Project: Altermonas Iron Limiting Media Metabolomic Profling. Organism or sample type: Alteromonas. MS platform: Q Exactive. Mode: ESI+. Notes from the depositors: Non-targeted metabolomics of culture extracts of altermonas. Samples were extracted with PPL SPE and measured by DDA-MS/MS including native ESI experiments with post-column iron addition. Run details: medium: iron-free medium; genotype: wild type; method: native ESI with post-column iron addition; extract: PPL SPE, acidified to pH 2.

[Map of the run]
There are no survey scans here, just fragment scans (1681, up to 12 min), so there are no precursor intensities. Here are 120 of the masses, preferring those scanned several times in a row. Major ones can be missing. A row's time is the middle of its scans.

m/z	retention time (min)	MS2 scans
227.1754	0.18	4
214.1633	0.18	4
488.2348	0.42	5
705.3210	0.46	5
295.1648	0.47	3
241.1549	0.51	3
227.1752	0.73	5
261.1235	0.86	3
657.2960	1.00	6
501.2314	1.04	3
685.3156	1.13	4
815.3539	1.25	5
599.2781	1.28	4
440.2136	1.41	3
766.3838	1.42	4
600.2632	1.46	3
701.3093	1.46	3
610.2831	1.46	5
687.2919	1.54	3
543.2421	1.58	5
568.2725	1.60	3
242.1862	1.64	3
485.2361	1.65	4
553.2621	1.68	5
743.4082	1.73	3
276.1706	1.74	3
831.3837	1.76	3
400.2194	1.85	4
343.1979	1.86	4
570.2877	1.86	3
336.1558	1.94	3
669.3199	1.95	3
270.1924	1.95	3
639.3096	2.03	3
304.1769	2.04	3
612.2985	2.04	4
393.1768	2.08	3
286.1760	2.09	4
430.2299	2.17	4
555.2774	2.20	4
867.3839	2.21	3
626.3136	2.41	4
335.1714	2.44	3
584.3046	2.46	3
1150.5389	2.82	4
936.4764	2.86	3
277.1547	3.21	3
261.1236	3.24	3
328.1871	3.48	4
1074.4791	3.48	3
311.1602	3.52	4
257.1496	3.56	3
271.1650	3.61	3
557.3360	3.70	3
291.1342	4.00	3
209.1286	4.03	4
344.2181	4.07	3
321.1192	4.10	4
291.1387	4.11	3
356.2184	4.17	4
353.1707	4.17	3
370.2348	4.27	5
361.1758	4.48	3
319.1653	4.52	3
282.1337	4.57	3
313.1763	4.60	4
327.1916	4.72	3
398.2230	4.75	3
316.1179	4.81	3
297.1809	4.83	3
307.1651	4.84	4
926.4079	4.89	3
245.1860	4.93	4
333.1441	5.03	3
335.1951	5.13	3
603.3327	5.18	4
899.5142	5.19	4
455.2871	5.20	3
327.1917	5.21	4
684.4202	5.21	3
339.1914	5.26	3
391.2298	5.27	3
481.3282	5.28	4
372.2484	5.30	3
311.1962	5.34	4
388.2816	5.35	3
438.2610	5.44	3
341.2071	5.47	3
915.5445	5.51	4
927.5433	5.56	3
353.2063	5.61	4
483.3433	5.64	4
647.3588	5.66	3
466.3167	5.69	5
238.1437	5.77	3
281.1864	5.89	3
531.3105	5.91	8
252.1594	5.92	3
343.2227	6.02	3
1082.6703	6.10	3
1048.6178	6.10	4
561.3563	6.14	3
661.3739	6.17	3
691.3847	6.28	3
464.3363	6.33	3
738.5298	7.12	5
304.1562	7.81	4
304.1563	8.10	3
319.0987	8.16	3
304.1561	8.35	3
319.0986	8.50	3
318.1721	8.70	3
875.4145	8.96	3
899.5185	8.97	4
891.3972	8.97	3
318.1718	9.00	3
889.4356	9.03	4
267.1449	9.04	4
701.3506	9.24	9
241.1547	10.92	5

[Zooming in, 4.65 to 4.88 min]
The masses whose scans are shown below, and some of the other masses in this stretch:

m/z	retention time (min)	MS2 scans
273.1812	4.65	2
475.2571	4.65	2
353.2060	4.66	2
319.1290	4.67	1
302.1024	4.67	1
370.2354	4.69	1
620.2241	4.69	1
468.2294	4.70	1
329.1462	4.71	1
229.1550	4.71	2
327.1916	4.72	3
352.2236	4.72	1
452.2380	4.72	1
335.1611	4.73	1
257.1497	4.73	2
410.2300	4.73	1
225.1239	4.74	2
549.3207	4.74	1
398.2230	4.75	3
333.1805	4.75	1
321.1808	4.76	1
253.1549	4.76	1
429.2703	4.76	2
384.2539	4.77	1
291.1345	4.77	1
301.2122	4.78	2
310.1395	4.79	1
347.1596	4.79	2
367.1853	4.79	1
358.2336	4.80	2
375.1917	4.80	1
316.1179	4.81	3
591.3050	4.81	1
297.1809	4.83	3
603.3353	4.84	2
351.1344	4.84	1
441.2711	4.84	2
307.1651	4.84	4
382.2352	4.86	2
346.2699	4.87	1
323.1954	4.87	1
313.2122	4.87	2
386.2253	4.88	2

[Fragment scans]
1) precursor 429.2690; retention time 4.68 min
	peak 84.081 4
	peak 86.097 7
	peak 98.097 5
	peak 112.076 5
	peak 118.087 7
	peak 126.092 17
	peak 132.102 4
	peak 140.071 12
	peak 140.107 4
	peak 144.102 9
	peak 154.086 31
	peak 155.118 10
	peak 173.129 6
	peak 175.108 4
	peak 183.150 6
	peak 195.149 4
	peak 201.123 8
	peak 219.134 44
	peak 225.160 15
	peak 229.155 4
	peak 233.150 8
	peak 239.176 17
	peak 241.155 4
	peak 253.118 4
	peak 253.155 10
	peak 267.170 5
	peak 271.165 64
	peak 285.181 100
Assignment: Ion formula probably C20H37N4O6+. A better scan would help confirm this.
Peaks:
- m/z 86.097 C5H12N+
- m/z 98.097 C6H12N+
- m/z 112.076 C6H10NO+
- m/z 118.087 C5H12NO2+
- m/z 126.092 C7H12NO+
- m/z 132.102 C6H14NO2+
- m/z 140.071 C7H10NO2+
- m/z 140.107 C8H14NO+
- m/z 144.102 C7H14NO2+
- m/z 154.086 C8H12NO2+
- m/z 155.118 C8H15N2O+
- m/z 173.129 C8H17N2O2+
- m/z 175.108 C7H15N2O3+
- m/z 183.150 C10H19N2O+
- m/z 201.123 C9H17N2O3+
- m/z 219.134 C9H19N2O4+
- m/z 225.160 C12H21N2O2+
- m/z 233.150 C10H21N2O4+
- m/z 239.176 C13H23N2O2+
- m/z 241.155 C12H21N2O3+
- m/z 253.118 C12H17N2O4+
- m/z 253.155 C13H21N2O3+
- m/z 267.170 C14H23N2O3+
- m/z 271.165 C13H23N2O4+
- m/z 285.181 C14H25N2O4+

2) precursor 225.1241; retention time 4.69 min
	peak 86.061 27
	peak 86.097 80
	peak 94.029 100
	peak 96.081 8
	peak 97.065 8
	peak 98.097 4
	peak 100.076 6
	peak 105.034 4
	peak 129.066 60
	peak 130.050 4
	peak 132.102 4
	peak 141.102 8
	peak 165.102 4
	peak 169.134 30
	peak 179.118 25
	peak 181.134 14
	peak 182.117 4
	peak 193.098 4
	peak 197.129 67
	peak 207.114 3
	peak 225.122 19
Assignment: Composition C11H17N2O3+; not identified further. Likely class: Carboxylic acids and derivatives.
Peaks:
- m/z 86.061 C4H8NO+
- m/z 86.097 C5H12N+
- m/z 94.029 C5H4NO+
- m/z 96.081 C6H10N+
- m/z 97.065 C6H9O+
- m/z 100.076 C5H10NO+
- m/z 105.034 C7H5O+
- m/z 129.066 C5H9N2O2+ (C6H8O lost)
- m/z 130.050 C5H8NO3+ (C6H9N lost)
- m/z 132.102 C6H14NO2+ (C5H3NO lost)
- m/z 141.102 C7H13N2O+ (C4H4O2 lost)
- m/z 169.134 C9H17N2O+ (C2O2 lost)
- m/z 179.118 C10H15N2O+ (CH2O2 lost)
- m/z 181.134 C10H17N2O+ (CO2 lost)
- m/z 182.117 C10H16NO2+ (HNCO lost)
- m/z 193.098 C10H13N2O2+ (CH4O lost)
- m/z 197.129 C10H17N2O2+ (CO lost)
- m/z 225.122 C11H17N2O3+ precursor

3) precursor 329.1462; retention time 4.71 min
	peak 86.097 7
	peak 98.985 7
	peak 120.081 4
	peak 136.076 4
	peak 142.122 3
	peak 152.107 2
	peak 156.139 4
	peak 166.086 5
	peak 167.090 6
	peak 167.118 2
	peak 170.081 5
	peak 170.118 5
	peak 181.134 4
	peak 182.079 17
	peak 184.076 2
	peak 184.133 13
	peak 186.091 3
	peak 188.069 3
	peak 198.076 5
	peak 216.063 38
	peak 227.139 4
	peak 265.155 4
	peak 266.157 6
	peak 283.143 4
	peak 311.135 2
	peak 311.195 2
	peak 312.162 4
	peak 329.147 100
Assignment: Ion C16H22N2NaO4+, likely [M+Na]+ of C16H22N2O4; structure open. A better scan would help confirm this.
Peaks:
- m/z 86.097 C5H12N+
- m/z 120.081 C8H10N+
- m/z 136.076 C8H10NO+
- m/z 142.122 C8H16NO+
- m/z 152.107 C9H14NO+
- m/z 156.139 C9H18NO+
- m/z 166.086 C9H12NO2+
- m/z 167.118 C9H15N2O+
- m/z 170.081 C8H12NO3+
- m/z 170.118 C9H16NO2+
- m/z 181.134 C10H17N2O+
- m/z 182.079 C7H13NNaO3+
- m/z 184.076 C12H10NO+
- m/z 184.133 C10H18NO2+
- m/z 186.091 C12H12NO+
- m/z 188.069 C9H11NNaO2+
- m/z 198.076 C9H12NO4+
- m/z 216.063 C10H11NNaO3+
- m/z 227.139 C11H19N2O3+
- m/z 265.155 C14H21N2O3+ (C2HNaO lost)
- m/z 283.143 C15H20N2NaO2+ (CH2O2 lost)
- m/z 329.147 C16H22N2NaO4+ precursor

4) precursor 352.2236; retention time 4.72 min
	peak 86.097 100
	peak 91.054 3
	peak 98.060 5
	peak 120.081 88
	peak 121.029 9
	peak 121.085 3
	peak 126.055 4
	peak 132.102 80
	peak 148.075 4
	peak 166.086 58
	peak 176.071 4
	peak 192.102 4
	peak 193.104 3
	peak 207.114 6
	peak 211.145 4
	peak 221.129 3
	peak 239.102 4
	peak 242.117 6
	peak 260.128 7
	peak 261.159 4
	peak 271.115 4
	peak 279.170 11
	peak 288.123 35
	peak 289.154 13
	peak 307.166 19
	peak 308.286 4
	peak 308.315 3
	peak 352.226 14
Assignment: Ion formula probably C18H30N3O4+. Another ion of the same compound would help confirm this.
Peaks:
- m/z 86.097 C5H12N+
- m/z 98.060 C5H8NO+
- m/z 120.081 C8H10N+
- m/z 121.029 C7H5O2+
- m/z 126.055 C6H8NO2+
- m/z 132.102 C6H14NO2+
- m/z 148.075 C9H10NO+
- m/z 166.086 C9H12NO2+
- m/z 207.114 C11H15N2O2+
- m/z 242.117 C15H16NO2+
- m/z 260.128 C15H18NO3+
- m/z 279.170 C15H23N2O3+ (C3H7NO lost)
- m/z 289.154 C16H21N2O3+
- m/z 307.166 C16H23N2O4+ (C2H7N lost)
- m/z 352.226 C18H30N3O4+ precursor

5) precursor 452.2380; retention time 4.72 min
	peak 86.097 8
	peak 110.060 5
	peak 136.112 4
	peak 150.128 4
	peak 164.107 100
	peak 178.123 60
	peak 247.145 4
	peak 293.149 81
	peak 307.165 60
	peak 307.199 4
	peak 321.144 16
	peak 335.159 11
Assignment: Ion formula probably C20H35N3NaO7+. Another ion of the same compound would help confirm this.
Peaks:
- m/z 86.097 C5H12N+
- m/z 110.060 C6H8NO+
- m/z 164.107 C10H14NO+
- m/z 178.123 C11H16NO+
- m/z 293.149 C15H21N2O4+
- m/z 307.165 C16H23N2O4+
- m/z 307.199 C15H28N2NaO3+

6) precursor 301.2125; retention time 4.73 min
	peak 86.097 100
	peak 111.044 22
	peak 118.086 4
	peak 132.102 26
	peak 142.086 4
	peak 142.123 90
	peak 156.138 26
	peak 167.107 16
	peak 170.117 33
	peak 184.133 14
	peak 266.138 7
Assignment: [M+H]+ of C15H28N2O4; a weak lead is CCCC(=O)NC(C(=O)NC(C(=O)O)C(C)C)C(C)CC or something close to it. Likely class: Carboxylic acids and derivatives.
Peaks:
- m/z 86.097 C5H12N+
- m/z 111.044 C6H7O2+
- m/z 132.102 C6H14NO2+
- m/z 142.086 C7H12NO2+
- m/z 142.123 C8H16NO+
- m/z 156.138 C9H18NO+
- m/z 167.107 C10H15O2+
- m/z 170.117 C9H16NO2+
- m/z 184.133 C10H18NO2+
Chance of each structure for C15H28N2O4 [M+H]+:
- CCCC(=O)NC(C(=O)NC(C(=O)O)C(C)C)C(C)CC: 19%
- CCCC(=O)NC(C(=O)NC(C(=O)O)C(C)CC)C(C)C: 4%
- none of these: 77%

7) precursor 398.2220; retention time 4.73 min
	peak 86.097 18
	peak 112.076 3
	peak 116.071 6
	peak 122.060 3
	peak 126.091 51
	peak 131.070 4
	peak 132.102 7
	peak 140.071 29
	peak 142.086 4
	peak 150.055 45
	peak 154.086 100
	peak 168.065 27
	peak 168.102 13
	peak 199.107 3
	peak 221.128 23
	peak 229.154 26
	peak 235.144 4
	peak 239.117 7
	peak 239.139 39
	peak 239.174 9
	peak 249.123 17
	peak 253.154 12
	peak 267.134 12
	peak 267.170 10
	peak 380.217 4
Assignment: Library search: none. No confident formula. By mass alone: 116.071 C5H10NO2+, 86.097 C5H12N+. Commonly read as 86.097 (leucine or isoleucine immonium), though other structures fit.

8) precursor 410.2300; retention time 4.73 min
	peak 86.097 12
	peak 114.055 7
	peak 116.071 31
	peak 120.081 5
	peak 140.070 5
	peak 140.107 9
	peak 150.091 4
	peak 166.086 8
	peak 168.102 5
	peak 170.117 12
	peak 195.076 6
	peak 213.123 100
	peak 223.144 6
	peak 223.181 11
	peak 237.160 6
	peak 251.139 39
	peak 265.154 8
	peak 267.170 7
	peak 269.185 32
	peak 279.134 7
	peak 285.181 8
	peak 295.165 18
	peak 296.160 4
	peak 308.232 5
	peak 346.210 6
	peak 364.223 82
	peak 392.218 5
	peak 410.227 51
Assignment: Ion C20H32N3O6+, likely [M+H]+ of C20H31N3O6; structure open.
Peaks:
- m/z 86.097 C5H12N+
- m/z 114.055 C5H8NO2+
- m/z 116.071 C5H10NO2+
- m/z 120.081 C8H10N+
- m/z 140.070 C7H10NO2+
- m/z 140.107 C8H14NO+
- m/z 150.091 C9H12NO+
- m/z 166.086 C9H12NO2+
- m/z 168.102 C9H14NO2+
- m/z 170.117 C9H16NO2+
- m/z 195.076 C9H11N2O3+
- m/z 213.123 C10H17N2O3+
- m/z 223.144 C12H19N2O2+
- m/z 223.181 C13H23N2O+
- m/z 237.160 C13H21N2O2+
- m/z 251.139 C13H19N2O3+
- m/z 265.154 C14H21N2O3+
- m/z 267.170 C14H23N2O3+
- m/z 269.185 C14H25N2O3+
- m/z 279.134 C14H19N2O4+
- m/z 285.181 C14H25N2O4+
- m/z 295.165 C15H23N2O4+
- m/z 296.160 C14H22N3O4+
- m/z 308.232 C17H30N3O2+
- m/z 364.223 C19H30N3O4+ (CH2O2 lost)
- m/z 392.218 C20H30N3O5+ (H2O lost)
- m/z 410.227 C20H32N3O6+ precursor

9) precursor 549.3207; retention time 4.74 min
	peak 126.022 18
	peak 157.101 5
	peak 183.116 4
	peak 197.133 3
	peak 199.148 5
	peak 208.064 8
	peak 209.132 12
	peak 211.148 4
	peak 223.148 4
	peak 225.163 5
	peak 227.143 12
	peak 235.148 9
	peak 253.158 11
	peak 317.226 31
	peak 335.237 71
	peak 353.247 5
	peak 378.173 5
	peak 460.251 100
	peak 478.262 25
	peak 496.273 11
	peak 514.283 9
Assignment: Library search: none. Candidate ion formulas, none certain: C26H49N2O8S+ 0.75. If right, neutral C26H45NO8S, [M+NH4]+. Under C26H49N2O8S+: assigned ions: 514.283 C26H44NO7S+, 496.273 C26H42NO6S+, 478.262 C26H40NO5S+, 460.251 C26H38NO4S+, 317.226 C16H33N2O2S+, 227.143 C16H19O+, 225.163 C17H21+, 208.064 C7H14NO4S+, 199.148 C15H19+, 157.101 C12H13+, 126.022 C2H8NO3S+.

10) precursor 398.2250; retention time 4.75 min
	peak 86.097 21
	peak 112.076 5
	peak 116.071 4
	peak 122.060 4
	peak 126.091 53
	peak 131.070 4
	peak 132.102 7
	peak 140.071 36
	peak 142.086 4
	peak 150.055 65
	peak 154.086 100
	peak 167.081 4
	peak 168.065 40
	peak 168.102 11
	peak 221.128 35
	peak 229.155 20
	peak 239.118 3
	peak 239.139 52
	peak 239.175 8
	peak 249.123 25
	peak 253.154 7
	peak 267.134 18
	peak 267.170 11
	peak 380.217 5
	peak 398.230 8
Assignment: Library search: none. No confident formula. By mass alone: 112.076 C6H10NO+, 86.097 C5H12N+. Commonly read as 86.097 (leucine or isoleucine immonium), though other structures fit.

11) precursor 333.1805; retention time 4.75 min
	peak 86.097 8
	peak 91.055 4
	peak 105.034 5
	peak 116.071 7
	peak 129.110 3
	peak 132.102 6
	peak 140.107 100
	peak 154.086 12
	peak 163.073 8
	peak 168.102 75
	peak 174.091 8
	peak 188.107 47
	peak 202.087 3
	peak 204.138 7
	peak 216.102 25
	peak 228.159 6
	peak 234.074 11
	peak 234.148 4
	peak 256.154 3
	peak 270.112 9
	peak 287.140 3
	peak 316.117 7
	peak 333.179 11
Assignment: Ion C18H25N2O4+, likely [M+H]+ of C18H24N2O4; structure open. Likely class: Carboxylic acids and derivatives.
Peaks:
- m/z 86.097 C5H12N+
- m/z 91.055 C7H7+
- m/z 105.034 C7H5O+
- m/z 116.071 C5H10NO2+
- m/z 132.102 C6H14NO2+
- m/z 140.107 C8H14NO+
- m/z 154.086 C8H12NO2+
- m/z 168.102 C9H14NO2+
- m/z 174.091 C11H12NO+
- m/z 188.107 C12H14NO+
- m/z 204.138 C13H18NO+
- m/z 216.102 C13H14NO2+
- m/z 228.159 C12H22NO3+
- m/z 270.112 C16H16NO3+
- m/z 333.179 C18H25N2O4+ precursor

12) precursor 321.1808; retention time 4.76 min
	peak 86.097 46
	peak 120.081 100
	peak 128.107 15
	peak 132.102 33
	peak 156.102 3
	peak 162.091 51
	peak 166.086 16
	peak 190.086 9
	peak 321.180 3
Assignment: Ion C17H25N2O4+, likely [M+H]+ of C17H24N2O4; structure open. Likely class: Carboxylic acids and derivatives.
Peaks:
- m/z 86.097 C5H12N+
- m/z 120.081 C8H10N+
- m/z 128.107 C7H14NO+
- m/z 132.102 C6H14NO2+
- m/z 162.091 C10H12NO+
- m/z 166.086 C9H12NO2+
- m/z 190.086 C11H12NO2+
- m/z 321.180 C17H25N2O4+ precursor
Chance of each structure for C17H24N2O4 [M+H]+:
- CC(=O)NC(Cc1ccccc1)C(=O)NC(CC(C)C)C(=O)O: 45%
- CC(=O)NC(CC(C)C)C(=O)NC(Cc1ccccc1)C(=O)O: 9%
- none of these: 46%

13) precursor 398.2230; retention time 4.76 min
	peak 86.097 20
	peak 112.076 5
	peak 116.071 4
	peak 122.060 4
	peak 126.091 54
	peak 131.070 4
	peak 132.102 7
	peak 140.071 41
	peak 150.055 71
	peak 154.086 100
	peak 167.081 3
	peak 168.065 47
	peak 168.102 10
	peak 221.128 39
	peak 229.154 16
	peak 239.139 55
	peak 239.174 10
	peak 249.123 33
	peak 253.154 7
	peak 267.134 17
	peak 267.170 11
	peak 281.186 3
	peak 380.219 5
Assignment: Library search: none. No confident formula. By mass alone: 132.102 C6H14NO2+, 112.076 C6H10NO+, 86.097 C5H12N+. Commonly read as 86.097 (leucine or isoleucine immonium), though other structures fit.

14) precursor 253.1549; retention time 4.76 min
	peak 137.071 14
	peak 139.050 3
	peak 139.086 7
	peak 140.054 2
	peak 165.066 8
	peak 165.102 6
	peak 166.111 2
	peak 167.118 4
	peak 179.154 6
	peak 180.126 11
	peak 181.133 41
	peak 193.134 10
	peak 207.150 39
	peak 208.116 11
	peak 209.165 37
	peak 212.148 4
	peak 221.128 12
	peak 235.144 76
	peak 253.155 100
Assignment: Ion formula probably C13H21N2O3+. Another ion of the same compound would help confirm this.
Peaks:
- m/z 137.071 C7H9N2O+
- m/z 139.086 C7H11N2O+
- m/z 165.066 C8H9N2O2+ (C5H12O lost)
- m/z 165.102 C9H13N2O+ (C4H8O2 lost)
- m/z 167.118 C9H15N2O+ (C4H6O2 lost)
- m/z 179.154 C11H19N2+ (C2H2O3 lost)
- m/z 180.126 C10H16N2O+•
- m/z 181.133 C10H17N2O+ (C3H4O2 lost)
- m/z 193.134 C11H17N2O+ (C2H4O2 lost)
- m/z 207.150 C12H19N2O+ (CH2O2 lost)
- m/z 209.165 C12H21N2O+ (CO2 lost)
- m/z 221.128 C12H17N2O2+ (CH4O lost)
- m/z 235.144 C13H19N2O2+ (H2O lost)
- m/z 253.155 C13H21N2O3+ precursor

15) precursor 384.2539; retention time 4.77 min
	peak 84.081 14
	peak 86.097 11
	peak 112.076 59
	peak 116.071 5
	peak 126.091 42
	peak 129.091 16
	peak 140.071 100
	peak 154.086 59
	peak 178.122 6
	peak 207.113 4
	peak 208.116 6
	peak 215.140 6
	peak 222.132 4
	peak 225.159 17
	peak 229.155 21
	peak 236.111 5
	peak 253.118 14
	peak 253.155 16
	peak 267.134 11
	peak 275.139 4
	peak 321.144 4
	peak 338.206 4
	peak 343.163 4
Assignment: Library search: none. No confident formula. By mass alone: 129.091 C7H13O2+, 126.091 C7H12NO+, 112.076 C6H10NO+, 86.097 C5H12N+, 84.081 C5H10N+.

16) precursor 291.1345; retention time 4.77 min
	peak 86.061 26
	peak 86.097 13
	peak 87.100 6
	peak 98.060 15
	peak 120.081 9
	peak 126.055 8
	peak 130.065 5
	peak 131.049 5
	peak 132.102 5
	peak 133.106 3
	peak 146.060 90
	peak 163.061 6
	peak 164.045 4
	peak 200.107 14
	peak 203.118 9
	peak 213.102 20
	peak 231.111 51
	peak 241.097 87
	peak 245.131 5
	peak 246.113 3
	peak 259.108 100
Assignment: Ion C15H19N2O4+, likely [M+H]+ of C15H18N2O4; structure open.
Peaks:
- m/z 86.061 C4H8NO+
- m/z 86.097 C5H12N+
- m/z 98.060 C5H8NO+
- m/z 120.081 C8H10N+
- m/z 126.055 C6H8NO2+
- m/z 130.065 C9H8N+
- m/z 131.049 C9H7O+
- m/z 132.102 C6H14NO2+
- m/z 146.060 C9H8NO+
- m/z 200.107 C13H14NO+ (C2H5NO3 lost)
- m/z 203.118 C12H15N2O+ (C3H4O3 lost)
- m/z 213.102 C13H13N2O+ (C2H6O3 lost)
- m/z 241.097 C14H13N2O2+
- m/z 259.108 C14H15N2O3+ (CH4O lost)

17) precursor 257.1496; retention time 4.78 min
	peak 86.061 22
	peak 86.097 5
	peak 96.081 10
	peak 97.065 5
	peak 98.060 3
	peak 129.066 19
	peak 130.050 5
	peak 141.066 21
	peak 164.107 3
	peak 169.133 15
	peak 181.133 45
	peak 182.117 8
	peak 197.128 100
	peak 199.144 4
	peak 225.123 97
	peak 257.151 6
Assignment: Composition C12H21N2O4+; not identified further.
Peaks:
- m/z 86.061 C4H8NO+
- m/z 86.097 C5H12N+
- m/z 96.081 C6H10N+
- m/z 97.065 C6H9O+
- m/z 129.066 C5H9N2O2+
- m/z 130.050 C5H8NO3+
- m/z 141.066 C6H9N2O2+
- m/z 169.133 C9H17N2O+ (C3H4O3 lost)
- m/z 181.133 C10H17N2O+ (C2H4O3 lost)
- m/z 182.117 C10H16NO2+ (C2H5NO2 lost)
- m/z 197.128 C10H17N2O2+ (C2H4O2 lost)
- m/z 225.123 C11H17N2O3+ (CH4O lost)
- m/z 257.151 C12H21N2O4+ precursor

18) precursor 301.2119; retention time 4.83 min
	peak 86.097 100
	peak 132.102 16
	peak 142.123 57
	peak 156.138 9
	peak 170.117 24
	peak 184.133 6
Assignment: [M+H]+ of C15H28N2O4; a weak lead is CCCC(=O)NC(C(=O)NC(C(=O)O)C(C)C)C(C)CC or something close to it. Likely class: Carboxylic acids and derivatives.
Peaks:
- m/z 86.097 C5H12N+
- m/z 132.102 C6H14NO2+
- m/z 142.123 C8H16NO+
- m/z 156.138 C9H18NO+
- m/z 170.117 C9H16NO2+
- m/z 184.133 C10H18NO2+
Chance of each structure for C15H28N2O4 [M+H]+:
- CCCC(=O)NC(C(=O)NC(C(=O)O)C(C)C)C(C)CC: 19%
- CCCC(=O)NC(C(=O)NC(C(=O)O)C(C)CC)C(C)C: 4%
- none of these: 77%

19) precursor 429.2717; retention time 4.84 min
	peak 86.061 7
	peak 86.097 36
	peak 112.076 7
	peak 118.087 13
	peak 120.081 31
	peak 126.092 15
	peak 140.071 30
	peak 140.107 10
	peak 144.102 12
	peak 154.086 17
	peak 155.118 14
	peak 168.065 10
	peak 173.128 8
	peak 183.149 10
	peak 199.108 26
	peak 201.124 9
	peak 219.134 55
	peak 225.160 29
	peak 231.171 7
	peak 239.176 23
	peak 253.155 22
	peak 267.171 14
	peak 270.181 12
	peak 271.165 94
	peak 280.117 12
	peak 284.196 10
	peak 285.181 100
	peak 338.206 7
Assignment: Ion C20H37N4O6+, likely [M+H]+ of C20H36N4O6; structure open.
Peaks:
- m/z 86.061 C4H8NO+
- m/z 86.097 C5H12N+
- m/z 112.076 C6H10NO+
- m/z 118.087 C5H12NO2+
- m/z 120.081 C8H10N+
- m/z 126.092 C7H12NO+
- m/z 140.071 C7H10NO2+
- m/z 140.107 C8H14NO+
- m/z 144.102 C7H14NO2+
- m/z 154.086 C8H12NO2+
- m/z 155.118 C8H15N2O+
- m/z 168.065 C8H10NO3+
- m/z 173.128 C8H17N2O2+
- m/z 183.149 C10H19N2O+
- m/z 199.108 C9H15N2O3+
- m/z 201.124 C9H17N2O3+
- m/z 219.134 C9H19N2O4+
- m/z 225.160 C12H21N2O2+
- m/z 231.171 C11H23N2O3+
- m/z 239.176 C13H23N2O2+
- m/z 253.155 C13H21N2O3+
- m/z 267.171 C14H23N2O3+
- m/z 270.181 C13H24N3O3+
- m/z 271.165 C13H23N2O4+
- m/z 284.196 C14H26N3O3+
- m/z 285.181 C14H25N2O4+
- m/z 338.206 C17H28N3O4+ (C3H9NO2 lost)

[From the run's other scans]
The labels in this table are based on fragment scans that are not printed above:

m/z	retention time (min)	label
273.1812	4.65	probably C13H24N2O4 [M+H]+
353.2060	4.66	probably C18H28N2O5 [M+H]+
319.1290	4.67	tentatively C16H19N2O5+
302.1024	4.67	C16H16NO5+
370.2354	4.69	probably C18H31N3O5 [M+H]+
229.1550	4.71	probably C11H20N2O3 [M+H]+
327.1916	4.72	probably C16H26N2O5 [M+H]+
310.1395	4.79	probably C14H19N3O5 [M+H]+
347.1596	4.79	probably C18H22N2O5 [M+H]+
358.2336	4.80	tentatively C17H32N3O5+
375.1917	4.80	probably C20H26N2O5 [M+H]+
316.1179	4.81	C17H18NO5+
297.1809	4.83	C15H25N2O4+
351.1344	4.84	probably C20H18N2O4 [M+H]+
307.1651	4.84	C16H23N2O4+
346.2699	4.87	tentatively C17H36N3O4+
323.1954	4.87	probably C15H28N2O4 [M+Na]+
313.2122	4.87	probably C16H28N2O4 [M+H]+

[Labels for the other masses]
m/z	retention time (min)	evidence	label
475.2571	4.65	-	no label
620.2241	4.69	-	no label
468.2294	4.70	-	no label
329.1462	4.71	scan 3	probably C16H22N2O4 [M+Na]+
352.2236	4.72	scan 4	tentatively C18H30N3O4+
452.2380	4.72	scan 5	tentatively C20H35N3NaO7+
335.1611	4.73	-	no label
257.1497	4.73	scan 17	C12H21N2O4+
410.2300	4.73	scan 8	probably C20H31N3O6 [M+H]+
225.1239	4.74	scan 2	C11H17N2O3+
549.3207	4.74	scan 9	no label
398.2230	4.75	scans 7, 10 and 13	no label
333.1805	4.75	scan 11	probably C18H24N2O4 [M+H]+
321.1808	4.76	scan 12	probably C17H24N2O4 [M+H]+
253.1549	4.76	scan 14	tentatively C13H21N2O3+
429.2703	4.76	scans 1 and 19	probably C20H36N4O6 [M+H]+
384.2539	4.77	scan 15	no label
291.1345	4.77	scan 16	probably C15H18N2O4 [M+H]+
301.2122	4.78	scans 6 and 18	tentatively CCCC(=O)NC(C(=O)NC(C(=O)O)C(C)C)C(C)CC or an isomer, C15H28N2O4 [M+H]+
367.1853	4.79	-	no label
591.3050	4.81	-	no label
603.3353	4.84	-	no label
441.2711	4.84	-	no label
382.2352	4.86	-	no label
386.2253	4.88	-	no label